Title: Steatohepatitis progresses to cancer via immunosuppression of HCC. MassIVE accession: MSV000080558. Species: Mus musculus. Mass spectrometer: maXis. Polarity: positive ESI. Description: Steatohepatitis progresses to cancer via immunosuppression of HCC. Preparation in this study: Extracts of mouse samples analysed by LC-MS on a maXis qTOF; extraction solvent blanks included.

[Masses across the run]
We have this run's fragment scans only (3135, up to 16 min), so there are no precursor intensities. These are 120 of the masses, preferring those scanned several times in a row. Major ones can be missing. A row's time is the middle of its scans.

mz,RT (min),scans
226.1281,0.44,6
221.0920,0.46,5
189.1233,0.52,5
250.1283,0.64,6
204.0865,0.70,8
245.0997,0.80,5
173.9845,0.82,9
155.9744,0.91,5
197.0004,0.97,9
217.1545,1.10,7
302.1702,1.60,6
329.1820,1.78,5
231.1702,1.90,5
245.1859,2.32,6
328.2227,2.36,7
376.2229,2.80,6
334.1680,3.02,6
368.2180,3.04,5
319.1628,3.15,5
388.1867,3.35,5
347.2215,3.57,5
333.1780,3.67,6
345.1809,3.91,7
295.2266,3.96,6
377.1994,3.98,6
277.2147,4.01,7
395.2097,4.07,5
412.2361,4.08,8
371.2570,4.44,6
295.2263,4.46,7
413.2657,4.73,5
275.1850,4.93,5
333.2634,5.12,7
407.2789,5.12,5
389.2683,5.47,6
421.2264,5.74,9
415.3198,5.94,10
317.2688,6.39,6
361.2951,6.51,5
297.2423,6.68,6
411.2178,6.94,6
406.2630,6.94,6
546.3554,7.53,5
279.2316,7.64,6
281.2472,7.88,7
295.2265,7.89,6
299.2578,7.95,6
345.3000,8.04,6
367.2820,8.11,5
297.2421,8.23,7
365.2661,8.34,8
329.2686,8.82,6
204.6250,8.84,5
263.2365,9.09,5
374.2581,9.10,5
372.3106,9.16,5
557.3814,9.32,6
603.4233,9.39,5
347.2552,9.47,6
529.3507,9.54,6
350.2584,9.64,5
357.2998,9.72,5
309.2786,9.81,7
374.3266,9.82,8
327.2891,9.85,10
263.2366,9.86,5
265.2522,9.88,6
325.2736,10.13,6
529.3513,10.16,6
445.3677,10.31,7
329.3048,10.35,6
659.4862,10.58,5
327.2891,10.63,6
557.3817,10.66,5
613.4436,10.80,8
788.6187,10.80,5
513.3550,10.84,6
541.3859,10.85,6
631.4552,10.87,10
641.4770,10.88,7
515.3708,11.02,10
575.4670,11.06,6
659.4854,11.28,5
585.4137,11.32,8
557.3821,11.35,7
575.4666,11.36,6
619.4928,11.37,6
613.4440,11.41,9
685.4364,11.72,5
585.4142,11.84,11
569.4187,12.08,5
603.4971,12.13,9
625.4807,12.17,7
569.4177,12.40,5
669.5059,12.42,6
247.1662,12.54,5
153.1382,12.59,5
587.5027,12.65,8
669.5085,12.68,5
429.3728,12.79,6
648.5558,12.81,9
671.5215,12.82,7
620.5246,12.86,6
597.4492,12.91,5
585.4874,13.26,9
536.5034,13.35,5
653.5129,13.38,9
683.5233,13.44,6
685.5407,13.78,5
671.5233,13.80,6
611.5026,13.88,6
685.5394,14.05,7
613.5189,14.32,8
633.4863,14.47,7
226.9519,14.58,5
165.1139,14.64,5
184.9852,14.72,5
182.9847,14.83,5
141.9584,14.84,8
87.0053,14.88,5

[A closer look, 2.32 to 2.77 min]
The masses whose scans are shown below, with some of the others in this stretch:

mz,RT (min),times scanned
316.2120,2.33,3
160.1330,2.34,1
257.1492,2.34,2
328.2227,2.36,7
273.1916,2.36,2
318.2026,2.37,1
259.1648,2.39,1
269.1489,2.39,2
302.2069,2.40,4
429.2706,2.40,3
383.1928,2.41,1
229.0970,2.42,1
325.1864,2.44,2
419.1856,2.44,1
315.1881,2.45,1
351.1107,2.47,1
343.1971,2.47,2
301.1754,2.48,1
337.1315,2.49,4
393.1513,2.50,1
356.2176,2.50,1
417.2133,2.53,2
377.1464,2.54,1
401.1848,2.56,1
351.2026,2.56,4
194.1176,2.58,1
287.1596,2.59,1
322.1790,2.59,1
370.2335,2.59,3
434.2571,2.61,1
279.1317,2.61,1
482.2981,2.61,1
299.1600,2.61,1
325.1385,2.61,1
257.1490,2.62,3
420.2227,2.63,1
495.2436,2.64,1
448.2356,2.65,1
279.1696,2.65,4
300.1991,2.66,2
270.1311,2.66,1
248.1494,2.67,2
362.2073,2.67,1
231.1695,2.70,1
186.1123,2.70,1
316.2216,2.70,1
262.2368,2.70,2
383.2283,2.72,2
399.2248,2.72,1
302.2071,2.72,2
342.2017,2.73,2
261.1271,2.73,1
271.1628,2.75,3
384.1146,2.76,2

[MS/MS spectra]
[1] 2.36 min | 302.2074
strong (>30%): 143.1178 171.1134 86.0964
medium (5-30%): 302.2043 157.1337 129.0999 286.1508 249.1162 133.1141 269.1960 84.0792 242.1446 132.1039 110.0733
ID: Tentative composition C14H28N3O4+. (p = 0.60).
Peaks:
- 302.2043 = C14H28N3O4+ (precursor)
- 171.1134 = C8H15N2O2+
- 157.1337 = C8H17N2O+
- 143.1178 = C7H15N2O+
- 86.0964 = C5H12N+
Structure candidates for C14H27N3O4 [M+H]+, most likely first:
- Gly-Leu-Ile, CCC(C)C(NC(=O)C(CC(C)C)NC(=O)CN)C(=O)O: 0.13
- Gly-Ile-Ile, CCC(C)C(NC(=O)C(NC(=O)CN)C(C)CC)C(=O)O: 0.10
- Gly-Ile-Leu, CCC(C)C(NC(=O)CN)C(=O)NC(CC(C)C)C(=O)O: 0.08
- Ala-Val-Ile, CCC(C)C(NC(=O)C(NC(=O)C(C)N)C(C)C)C(=O)O: 0.04
- Gly-Leu-Leu, CC(C)CC(NC(=O)C(CC(C)C)NC(=O)CN)C(=O)O: 0.04
- something else: 0.61

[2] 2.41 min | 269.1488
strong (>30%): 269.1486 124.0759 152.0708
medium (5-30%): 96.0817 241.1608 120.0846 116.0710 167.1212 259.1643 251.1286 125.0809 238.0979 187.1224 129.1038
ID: Tentative composition C13H21N2O4+. (p = 0.57).
Peaks:
- 269.1486 = C13H21N2O4+ (precursor)
- 187.1224 = C12H15N2+
- 152.0708 = C8H10NO2+
- 124.0759 = C7H10NO+
- 116.0710 = C5H10NO2+
- 96.0817 = C6H10N+

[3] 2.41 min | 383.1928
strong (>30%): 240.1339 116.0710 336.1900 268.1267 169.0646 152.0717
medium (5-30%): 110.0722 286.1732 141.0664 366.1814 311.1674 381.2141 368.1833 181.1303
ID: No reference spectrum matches. No formula scored well. Low-mass fragments fit 116.0710 C5H10NO2+.

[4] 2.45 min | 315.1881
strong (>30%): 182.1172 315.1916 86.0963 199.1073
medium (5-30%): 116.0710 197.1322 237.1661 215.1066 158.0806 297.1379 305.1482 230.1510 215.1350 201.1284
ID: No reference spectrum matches. No formula scored well. Low-mass fragments fit 116.0710 C5H10NO2+, 86.0963 C5H12N+. Possible markers: 86.0963 (leucine or isoleucine immonium).

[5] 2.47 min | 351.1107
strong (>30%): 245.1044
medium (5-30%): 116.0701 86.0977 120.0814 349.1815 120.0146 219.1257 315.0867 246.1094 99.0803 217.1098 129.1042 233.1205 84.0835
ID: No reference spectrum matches. No formula scored well. Low-mass fragments fit 120.0814 C8H10N+, 116.0701 C5H10NO2+. Possible markers: 120.0814 (phenylalanine immonium).

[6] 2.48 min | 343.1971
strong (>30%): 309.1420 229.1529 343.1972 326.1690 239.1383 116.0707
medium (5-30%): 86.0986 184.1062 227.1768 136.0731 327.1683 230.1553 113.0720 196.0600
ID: Likely formula C15H26N4O5 ([M+H]+, ion C15H27N4O5+).

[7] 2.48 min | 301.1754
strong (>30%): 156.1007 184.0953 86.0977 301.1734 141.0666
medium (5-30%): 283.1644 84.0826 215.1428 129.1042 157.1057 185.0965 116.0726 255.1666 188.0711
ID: Tentative composition C14H25N2O5+.

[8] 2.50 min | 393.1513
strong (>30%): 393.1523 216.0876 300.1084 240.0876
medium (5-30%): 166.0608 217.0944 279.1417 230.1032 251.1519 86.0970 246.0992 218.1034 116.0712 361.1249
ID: Tentatively COC(=O)NC(C(=O)OC)C(O)Cc1c(C)nc2n(C)c3nc[nH]c3c(=O)n12 (C16H20N6O6, [M+H]+). (p = 0.62).
Peaks:
- 393.1523 = C16H21N6O6+ (precursor)
- 361.1249 = C15H17N6O5+ (CH4O lost)
- 300.1084 = C14H14N5O3+ (C2H7NO3 lost)
- 246.0992 = C11H12N5O2+
- 166.0608 = C7H8N3O2+
- 116.0712 = C5H10NO2+
- 86.0970 = C5H12N+
Structure candidates for C16H20N6O6 [M+H]+, most likely first:
- COC(=O)NC(C(=O)OC)C(O)Cc1c(C)nc2n(C)c3nc[nH]c3c(=O)n12: 0.62
- COC(=O)NC(CC(O)c1c(C)nc2n(C)c3nc[nH]c3c(=O)n12)C(=O)OC (in silico): 0.03
- something else: 0.35

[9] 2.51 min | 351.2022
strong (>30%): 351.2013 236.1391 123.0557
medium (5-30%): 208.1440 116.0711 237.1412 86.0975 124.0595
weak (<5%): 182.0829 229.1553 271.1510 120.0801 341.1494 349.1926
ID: Likely formula C17H26N4O4 ([M+H]+, ion C17H27N4O4+). (p = 0.76).
Peaks:
- 351.2013 = C17H27N4O4+ (precursor)
- 236.1391 = C12H18N3O2+
- 208.1440 = C11H18N3O+
- 123.0557 = C6H7N2O+
- 116.0711 = C5H10NO2+
- 86.0975 = C5H12N+

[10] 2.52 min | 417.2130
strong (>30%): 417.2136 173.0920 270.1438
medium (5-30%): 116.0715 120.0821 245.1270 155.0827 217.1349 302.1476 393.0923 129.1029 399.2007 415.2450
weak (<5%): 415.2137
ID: Likely NC(Cc1ccccc1)C(=O)N1CCCC1C(=O)NCC(=O)N1CCCC1C(=O)O or a close isomer (C21H28N4O5, [M+H]+). (p = 0.71).
Peaks:
- 417.2136 = C21H29N4O5+ (precursor)
- 270.1438 = C12H20N3O4+
- 217.1349 = C13H17N2O+
- 173.0920 = C7H13N2O3+
- 129.1029 = C6H13N2O+
- 116.0715 = C5H10NO2+

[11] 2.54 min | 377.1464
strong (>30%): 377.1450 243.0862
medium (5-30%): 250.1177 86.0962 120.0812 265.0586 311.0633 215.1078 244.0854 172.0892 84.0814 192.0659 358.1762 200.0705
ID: Tentatively Riboflavin, Cc1cc2nc3c(=O)[nH]c(=O)nc-3n(CC(O)C(O)C(O)CO)c2cc1C (C17H20N4O6, [M+H]+). (p = 0.58). Class: Pteridines and derivatives.
Peaks:
- 377.1450 = C17H21N4O6+ (precursor)
- 265.0586 = C12H11NO6+•
- 250.1177 = C12H16N3O3+
- 244.0854 = C13H12N2O3+•
- 243.0862 = C11H15O6+
- 215.1078 = C14H15O2+
- 200.0705 = C12H10NO2+
- 192.0659 = C10H10NO3+
- 172.0892 = C12H12O+•
- 120.0812 = C8H10N+
- 86.0962 = C5H12N+
- 84.0814 = C5H10N+
Structure candidates for C17H20N4O6 [M+H]+, most likely first:
- Riboflavin, Cc1cc2nc3c(=O)[nH]c(=O)nc-3n(CC(O)C(O)C(O)CO)c2cc1C: 0.58
- something else: 0.42

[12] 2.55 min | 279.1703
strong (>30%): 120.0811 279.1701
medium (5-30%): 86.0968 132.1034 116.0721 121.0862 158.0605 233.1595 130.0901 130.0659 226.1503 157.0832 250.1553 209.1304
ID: Likely formula C15H22N2O3 ([M+H]+, ion C15H23N2O3+). (p = 0.94).
Peaks:
- 279.1701 = C15H23N2O3+ (precursor)
- 130.0659 = C9H8N+
- 120.0811 = C8H10N+
- 86.0968 = C5H12N+

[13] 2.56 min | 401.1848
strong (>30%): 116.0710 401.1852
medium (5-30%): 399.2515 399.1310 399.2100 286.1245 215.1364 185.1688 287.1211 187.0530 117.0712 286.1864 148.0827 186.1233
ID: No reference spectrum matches. No formula scored well. Low-mass fragments fit 116.0710 C5H10NO2+.

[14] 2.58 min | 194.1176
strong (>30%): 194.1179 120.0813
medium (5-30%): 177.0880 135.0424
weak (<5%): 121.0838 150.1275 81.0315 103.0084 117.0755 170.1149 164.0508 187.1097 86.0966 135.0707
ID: Likely formula C11H15NO2 ([M+H]+, ion C11H16NO2+). This scan alone may not settle the call. (p = 0.89).
Peaks:
- 194.1179 = C11H16NO2+ (precursor)
- 150.1275 = C10H16N+ (CO2 lost)
- 120.0813 = C8H10N+ (C3H6O2 lost)
Structure candidates, most likely first:
- Ethyl L-phenylalanate, CCOC(=O)C(N)Cc1ccccc1 as [M+H]+: 0.18
- COCC1=CCN2CCC(OC(C)=O)C12 as [M+H-H2O]+: 0.03
- something else: 0.79

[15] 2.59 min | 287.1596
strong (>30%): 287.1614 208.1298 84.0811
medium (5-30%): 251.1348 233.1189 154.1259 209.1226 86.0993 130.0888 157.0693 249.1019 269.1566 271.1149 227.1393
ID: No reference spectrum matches. No formula scored well. Precursor loses C2H4O2 to 227.1393, C8H13NO5 to 84.0811. Low-mass fragments fit 84.0811 C5H10N+. Possible markers: 84.0811 (lysine or pipecolate immonium).

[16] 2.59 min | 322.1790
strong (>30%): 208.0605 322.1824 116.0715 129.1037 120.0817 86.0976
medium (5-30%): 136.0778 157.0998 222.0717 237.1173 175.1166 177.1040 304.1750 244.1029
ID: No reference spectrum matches. No formula scored well. Low-mass fragments fit 120.0817 C8H10N+, 116.0715 C5H10NO2+. Possible markers: 120.0817 (phenylalanine immonium).

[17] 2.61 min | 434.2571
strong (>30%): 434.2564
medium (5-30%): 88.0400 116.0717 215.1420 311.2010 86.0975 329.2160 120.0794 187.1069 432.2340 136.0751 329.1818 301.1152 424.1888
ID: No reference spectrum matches. No formula scored well. Low-mass fragments fit 88.0400 C3H6NO2+.

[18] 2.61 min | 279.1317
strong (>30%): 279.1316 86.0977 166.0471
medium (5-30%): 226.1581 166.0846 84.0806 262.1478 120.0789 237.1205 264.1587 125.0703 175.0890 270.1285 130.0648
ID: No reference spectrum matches. No formula scored well. Precursor loses C2H2O to 237.1205. Low-mass fragments fit 130.0648 C9H8N+, 84.0806 C5H10N+. Possible markers: 84.0806 (lysine or pipecolate immonium).

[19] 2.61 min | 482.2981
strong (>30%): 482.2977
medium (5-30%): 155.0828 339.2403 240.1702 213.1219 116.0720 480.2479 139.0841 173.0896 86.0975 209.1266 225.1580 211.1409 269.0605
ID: Ion formula C23H40N5O6+; adduct and structure open. This scan alone may not settle the call.

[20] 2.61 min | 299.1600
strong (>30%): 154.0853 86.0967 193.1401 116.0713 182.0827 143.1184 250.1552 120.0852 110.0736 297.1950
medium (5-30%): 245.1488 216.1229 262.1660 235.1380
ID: Tentative composition C14H23N2O5+. May be an in-source fragment.

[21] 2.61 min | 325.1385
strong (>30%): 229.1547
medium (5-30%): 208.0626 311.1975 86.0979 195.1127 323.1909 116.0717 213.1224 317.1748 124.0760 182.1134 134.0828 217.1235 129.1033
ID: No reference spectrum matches. Ranked ion formulas (unconfirmed): C15H21N2O6+, score 0.66. Top candidate: [M+H]+ of C15H20N2O6. If C15H21N2O6+: peaks explained: 217.1235 C14H17O2+, 213.1224 C10H17N2O3+, 195.1127 C10H15N2O2+, 129.1033 C6H13N2O+, 124.0760 C7H10NO+.

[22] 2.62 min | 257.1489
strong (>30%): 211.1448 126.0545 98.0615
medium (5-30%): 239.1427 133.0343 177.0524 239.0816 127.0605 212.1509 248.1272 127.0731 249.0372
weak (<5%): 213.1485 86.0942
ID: Likely formula C12H20N2O4 ([M+H]+, ion C12H21N2O4+). This scan alone may not settle the call. (p = 0.89).
Peaks:
- 211.1448 = C11H19N2O2+ (CH2O2 lost)
- 126.0545 = C6H8NO2+
Structure candidates for C12H20N2O4 [M+H]+, most likely first:
- CCC(C)C(NC(=O)CN1CCCC1=O)C(=O)O: 0.31
- CCC(C)C(NC(=O)C1CCCN1C=O)C(=O)O (in silico): 0.07
- CCC(C)C(NC(=O)C1CCC(=O)N1C)C(=O)O: 0.04
- something else: 0.58

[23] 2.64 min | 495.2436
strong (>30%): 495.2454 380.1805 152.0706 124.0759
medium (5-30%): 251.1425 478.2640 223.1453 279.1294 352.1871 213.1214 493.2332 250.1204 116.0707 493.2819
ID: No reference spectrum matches. No formula scored well. Low-mass fragments fit 124.0759 C7H10NO+, 116.0707 C5H10NO2+.

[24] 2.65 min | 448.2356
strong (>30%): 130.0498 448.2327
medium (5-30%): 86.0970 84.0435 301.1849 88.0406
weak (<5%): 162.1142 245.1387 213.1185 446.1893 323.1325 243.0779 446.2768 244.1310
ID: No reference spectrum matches. No formula scored well. Low-mass fragments fit 130.0498 C5H8NO3+, 86.0970 C5H12N+.

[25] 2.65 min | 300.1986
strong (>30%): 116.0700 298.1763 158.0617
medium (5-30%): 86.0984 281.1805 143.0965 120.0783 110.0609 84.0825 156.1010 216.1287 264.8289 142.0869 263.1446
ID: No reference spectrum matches. No formula scored well. Low-mass fragments fit 142.0869 C7H12NO2+, 116.0700 C5H10NO2+, 110.0609 C6H8NO+.

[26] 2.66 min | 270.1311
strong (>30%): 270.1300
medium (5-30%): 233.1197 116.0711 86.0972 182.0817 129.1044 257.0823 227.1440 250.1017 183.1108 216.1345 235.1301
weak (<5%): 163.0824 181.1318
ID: Ion formula C11H21NNaO5+; adduct and structure open. This ion alone may not settle the call.

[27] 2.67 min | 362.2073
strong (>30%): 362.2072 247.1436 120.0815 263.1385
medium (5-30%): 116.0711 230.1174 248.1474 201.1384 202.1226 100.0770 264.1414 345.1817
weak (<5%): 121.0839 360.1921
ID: [M+H]+ of C19H27N3O4; a weak lead is Val-Phe-Pro, CC(C)C(N)C(=O)NC(Cc1ccccc1)C(=O)N1CCCC1C(=O)O or something close to it. (p = 0.52).
Peaks:
- 362.2072 = C19H28N3O4+ (precursor)
- 345.1817 = C19H25N2O4+ (NH3 lost)
- 263.1385 = C14H19N2O3+ (C5H9NO lost)
- 247.1436 = C14H19N2O2+
- 230.1174 = C14H16NO2+
- 202.1226 = C13H16NO+
- 201.1384 = C13H17N2+
- 120.0815 = C8H10N+
- 116.0711 = C5H10NO2+

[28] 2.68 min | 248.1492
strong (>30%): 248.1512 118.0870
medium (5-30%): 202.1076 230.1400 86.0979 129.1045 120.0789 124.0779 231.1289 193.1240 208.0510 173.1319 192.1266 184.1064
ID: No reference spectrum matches. Ranked ion formulas (unconfirmed): C11H22NO5+, score 0.77. Top candidate: [M+H]+ of C11H21NO5. If C11H22NO5+: fragment formulas: 230.1400 C11H20NO4+, 202.1076 C9H16NO4+, 118.0870 C5H12NO2+. Precursor loses H2O to 230.1400, C2H6O to 202.1076.

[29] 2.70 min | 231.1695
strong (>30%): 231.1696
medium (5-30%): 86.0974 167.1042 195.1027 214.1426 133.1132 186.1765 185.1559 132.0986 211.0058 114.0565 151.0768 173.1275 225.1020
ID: Tentative composition C11H23N2O3+. This scan alone may not settle the call.

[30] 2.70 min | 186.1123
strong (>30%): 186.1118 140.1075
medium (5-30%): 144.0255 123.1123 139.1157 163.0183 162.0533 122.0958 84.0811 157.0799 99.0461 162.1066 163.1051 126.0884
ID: Likely formula C9H15NO3 ([M+H]+, ion C9H16NO3+).

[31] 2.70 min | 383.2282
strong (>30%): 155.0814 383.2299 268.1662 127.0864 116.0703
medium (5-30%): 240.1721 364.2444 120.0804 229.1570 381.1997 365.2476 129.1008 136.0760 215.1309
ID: Likely formula C18H30N4O5 ([M+H]+, ion C18H31N4O5+). (p = 0.79).
Peaks:
- 383.2299 = C18H31N4O5+ (precursor)
- 268.1662 = C13H22N3O3+
- 229.1570 = C14H19N3+•
- 155.0814 = C7H11N2O2+
- 136.0760 = C8H10NO+
- 127.0864 = C6H11N2O+
- 120.0804 = C8H10N+
- 116.0703 = C5H10NO2+
Structure candidates for C18H30N4O5 [M+H]+, most likely first:
- CCC(C)C(NC(=O)C1CCCN1C(=O)CN)C(=O)N1CCCC1C(=O)O: 0.17
- CC(C)CC(NC(=O)C1CCCN1C(=O)CN)C(=O)N1CCCC1C(=O)O (in silico): 0.04
- something else: 0.79

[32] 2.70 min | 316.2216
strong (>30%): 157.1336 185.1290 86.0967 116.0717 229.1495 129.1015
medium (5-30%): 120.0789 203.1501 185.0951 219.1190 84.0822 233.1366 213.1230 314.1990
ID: Ion formula C15H30N3O4+; adduct and structure open. This scan alone may not settle the call.

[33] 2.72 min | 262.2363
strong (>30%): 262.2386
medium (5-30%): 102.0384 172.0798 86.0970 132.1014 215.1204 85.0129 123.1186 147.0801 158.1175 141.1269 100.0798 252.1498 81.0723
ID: Tentative composition C14H32NO3+. This scan alone may not settle the call.

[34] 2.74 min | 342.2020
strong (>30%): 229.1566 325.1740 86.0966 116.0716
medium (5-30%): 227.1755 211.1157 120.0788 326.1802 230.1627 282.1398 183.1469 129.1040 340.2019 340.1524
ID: Tentative composition C16H28N3O5+. This ion alone may not settle the call.

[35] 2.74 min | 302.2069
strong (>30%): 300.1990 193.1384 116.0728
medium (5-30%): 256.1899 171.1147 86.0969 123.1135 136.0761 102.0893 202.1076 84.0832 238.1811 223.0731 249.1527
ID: Tentative composition C14H28N3O4+. This scan alone may not settle the call. Some main peaks are unassigned, so the spectrum may be mixed.

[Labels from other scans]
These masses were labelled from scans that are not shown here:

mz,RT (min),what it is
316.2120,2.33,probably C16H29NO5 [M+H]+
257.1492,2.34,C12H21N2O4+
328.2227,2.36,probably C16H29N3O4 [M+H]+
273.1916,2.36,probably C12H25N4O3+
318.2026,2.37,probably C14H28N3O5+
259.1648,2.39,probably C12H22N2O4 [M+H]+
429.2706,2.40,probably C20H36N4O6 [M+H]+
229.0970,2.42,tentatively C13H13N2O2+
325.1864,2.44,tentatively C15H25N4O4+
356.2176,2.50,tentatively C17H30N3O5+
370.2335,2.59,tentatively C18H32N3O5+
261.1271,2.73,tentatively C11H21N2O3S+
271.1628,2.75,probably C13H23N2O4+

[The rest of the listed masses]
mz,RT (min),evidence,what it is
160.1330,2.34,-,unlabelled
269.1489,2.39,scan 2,tentatively C13H21N2O4+
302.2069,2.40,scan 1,tentatively C14H28N3O4+
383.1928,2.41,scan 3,unlabelled
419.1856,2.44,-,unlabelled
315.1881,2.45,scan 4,unlabelled
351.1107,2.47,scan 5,unlabelled
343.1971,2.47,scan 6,probably C15H26N4O5 [M+H]+
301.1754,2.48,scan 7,tentatively C14H25N2O5+
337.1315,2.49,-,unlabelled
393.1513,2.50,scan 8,"tentatively COC(=O)NC(C(=O)OC)C(O)Cc1c(C)nc2n(C)c3nc[nH]c3c(=O)n12, C16H20N6O6 [M+H]+"
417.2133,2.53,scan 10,"likely NC(Cc1ccccc1)C(=O)N1CCCC1C(=O)NCC(=O)N1CCCC1C(=O)O or an isomer, C21H28N4O5 [M+H]+"
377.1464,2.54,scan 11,"tentatively Riboflavin, C17H20N4O6 [M+H]+"
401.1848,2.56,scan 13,unlabelled
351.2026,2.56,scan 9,probably C17H26N4O4 [M+H]+
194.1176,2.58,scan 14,probably C11H15NO2 [M+H]+
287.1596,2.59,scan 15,unlabelled
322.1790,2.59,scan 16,unlabelled
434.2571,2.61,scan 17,unlabelled
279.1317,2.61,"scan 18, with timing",probably [M+Na]+ of the molecule that gives 257.1490 (C12H20N2O4)
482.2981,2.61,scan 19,probably C23H40N5O6+
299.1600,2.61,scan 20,tentatively C14H23N2O5+
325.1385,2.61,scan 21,unlabelled
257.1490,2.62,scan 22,probably C12H20N2O4 [M+H]+
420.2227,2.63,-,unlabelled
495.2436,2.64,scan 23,unlabelled
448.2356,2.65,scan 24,unlabelled
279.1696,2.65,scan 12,probably C15H22N2O3 [M+H]+
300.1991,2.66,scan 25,unlabelled
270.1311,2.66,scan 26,probably C11H21NNaO5+
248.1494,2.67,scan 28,unlabelled
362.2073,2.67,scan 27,"tentatively Val-Phe-Pro or an isomer, C19H27N3O4 [M+H]+"
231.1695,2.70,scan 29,tentatively C11H23N2O3+
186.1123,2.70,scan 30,probably C9H15NO3 [M+H]+
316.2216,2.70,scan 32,probably C15H30N3O4+
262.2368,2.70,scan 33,tentatively C14H32NO3+
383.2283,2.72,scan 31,probably C18H30N4O5 [M+H]+
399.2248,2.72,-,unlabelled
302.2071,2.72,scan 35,tentatively C14H28N3O4+ (the spectrum may be mixed)
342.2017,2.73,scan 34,tentatively C16H28N3O5+
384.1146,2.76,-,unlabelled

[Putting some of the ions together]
- At 2.62 min, 2 masses probably come from one molecule, C12H20N2O4: 257.1490 [M+H]+ and 279.1317 [M+Na]+.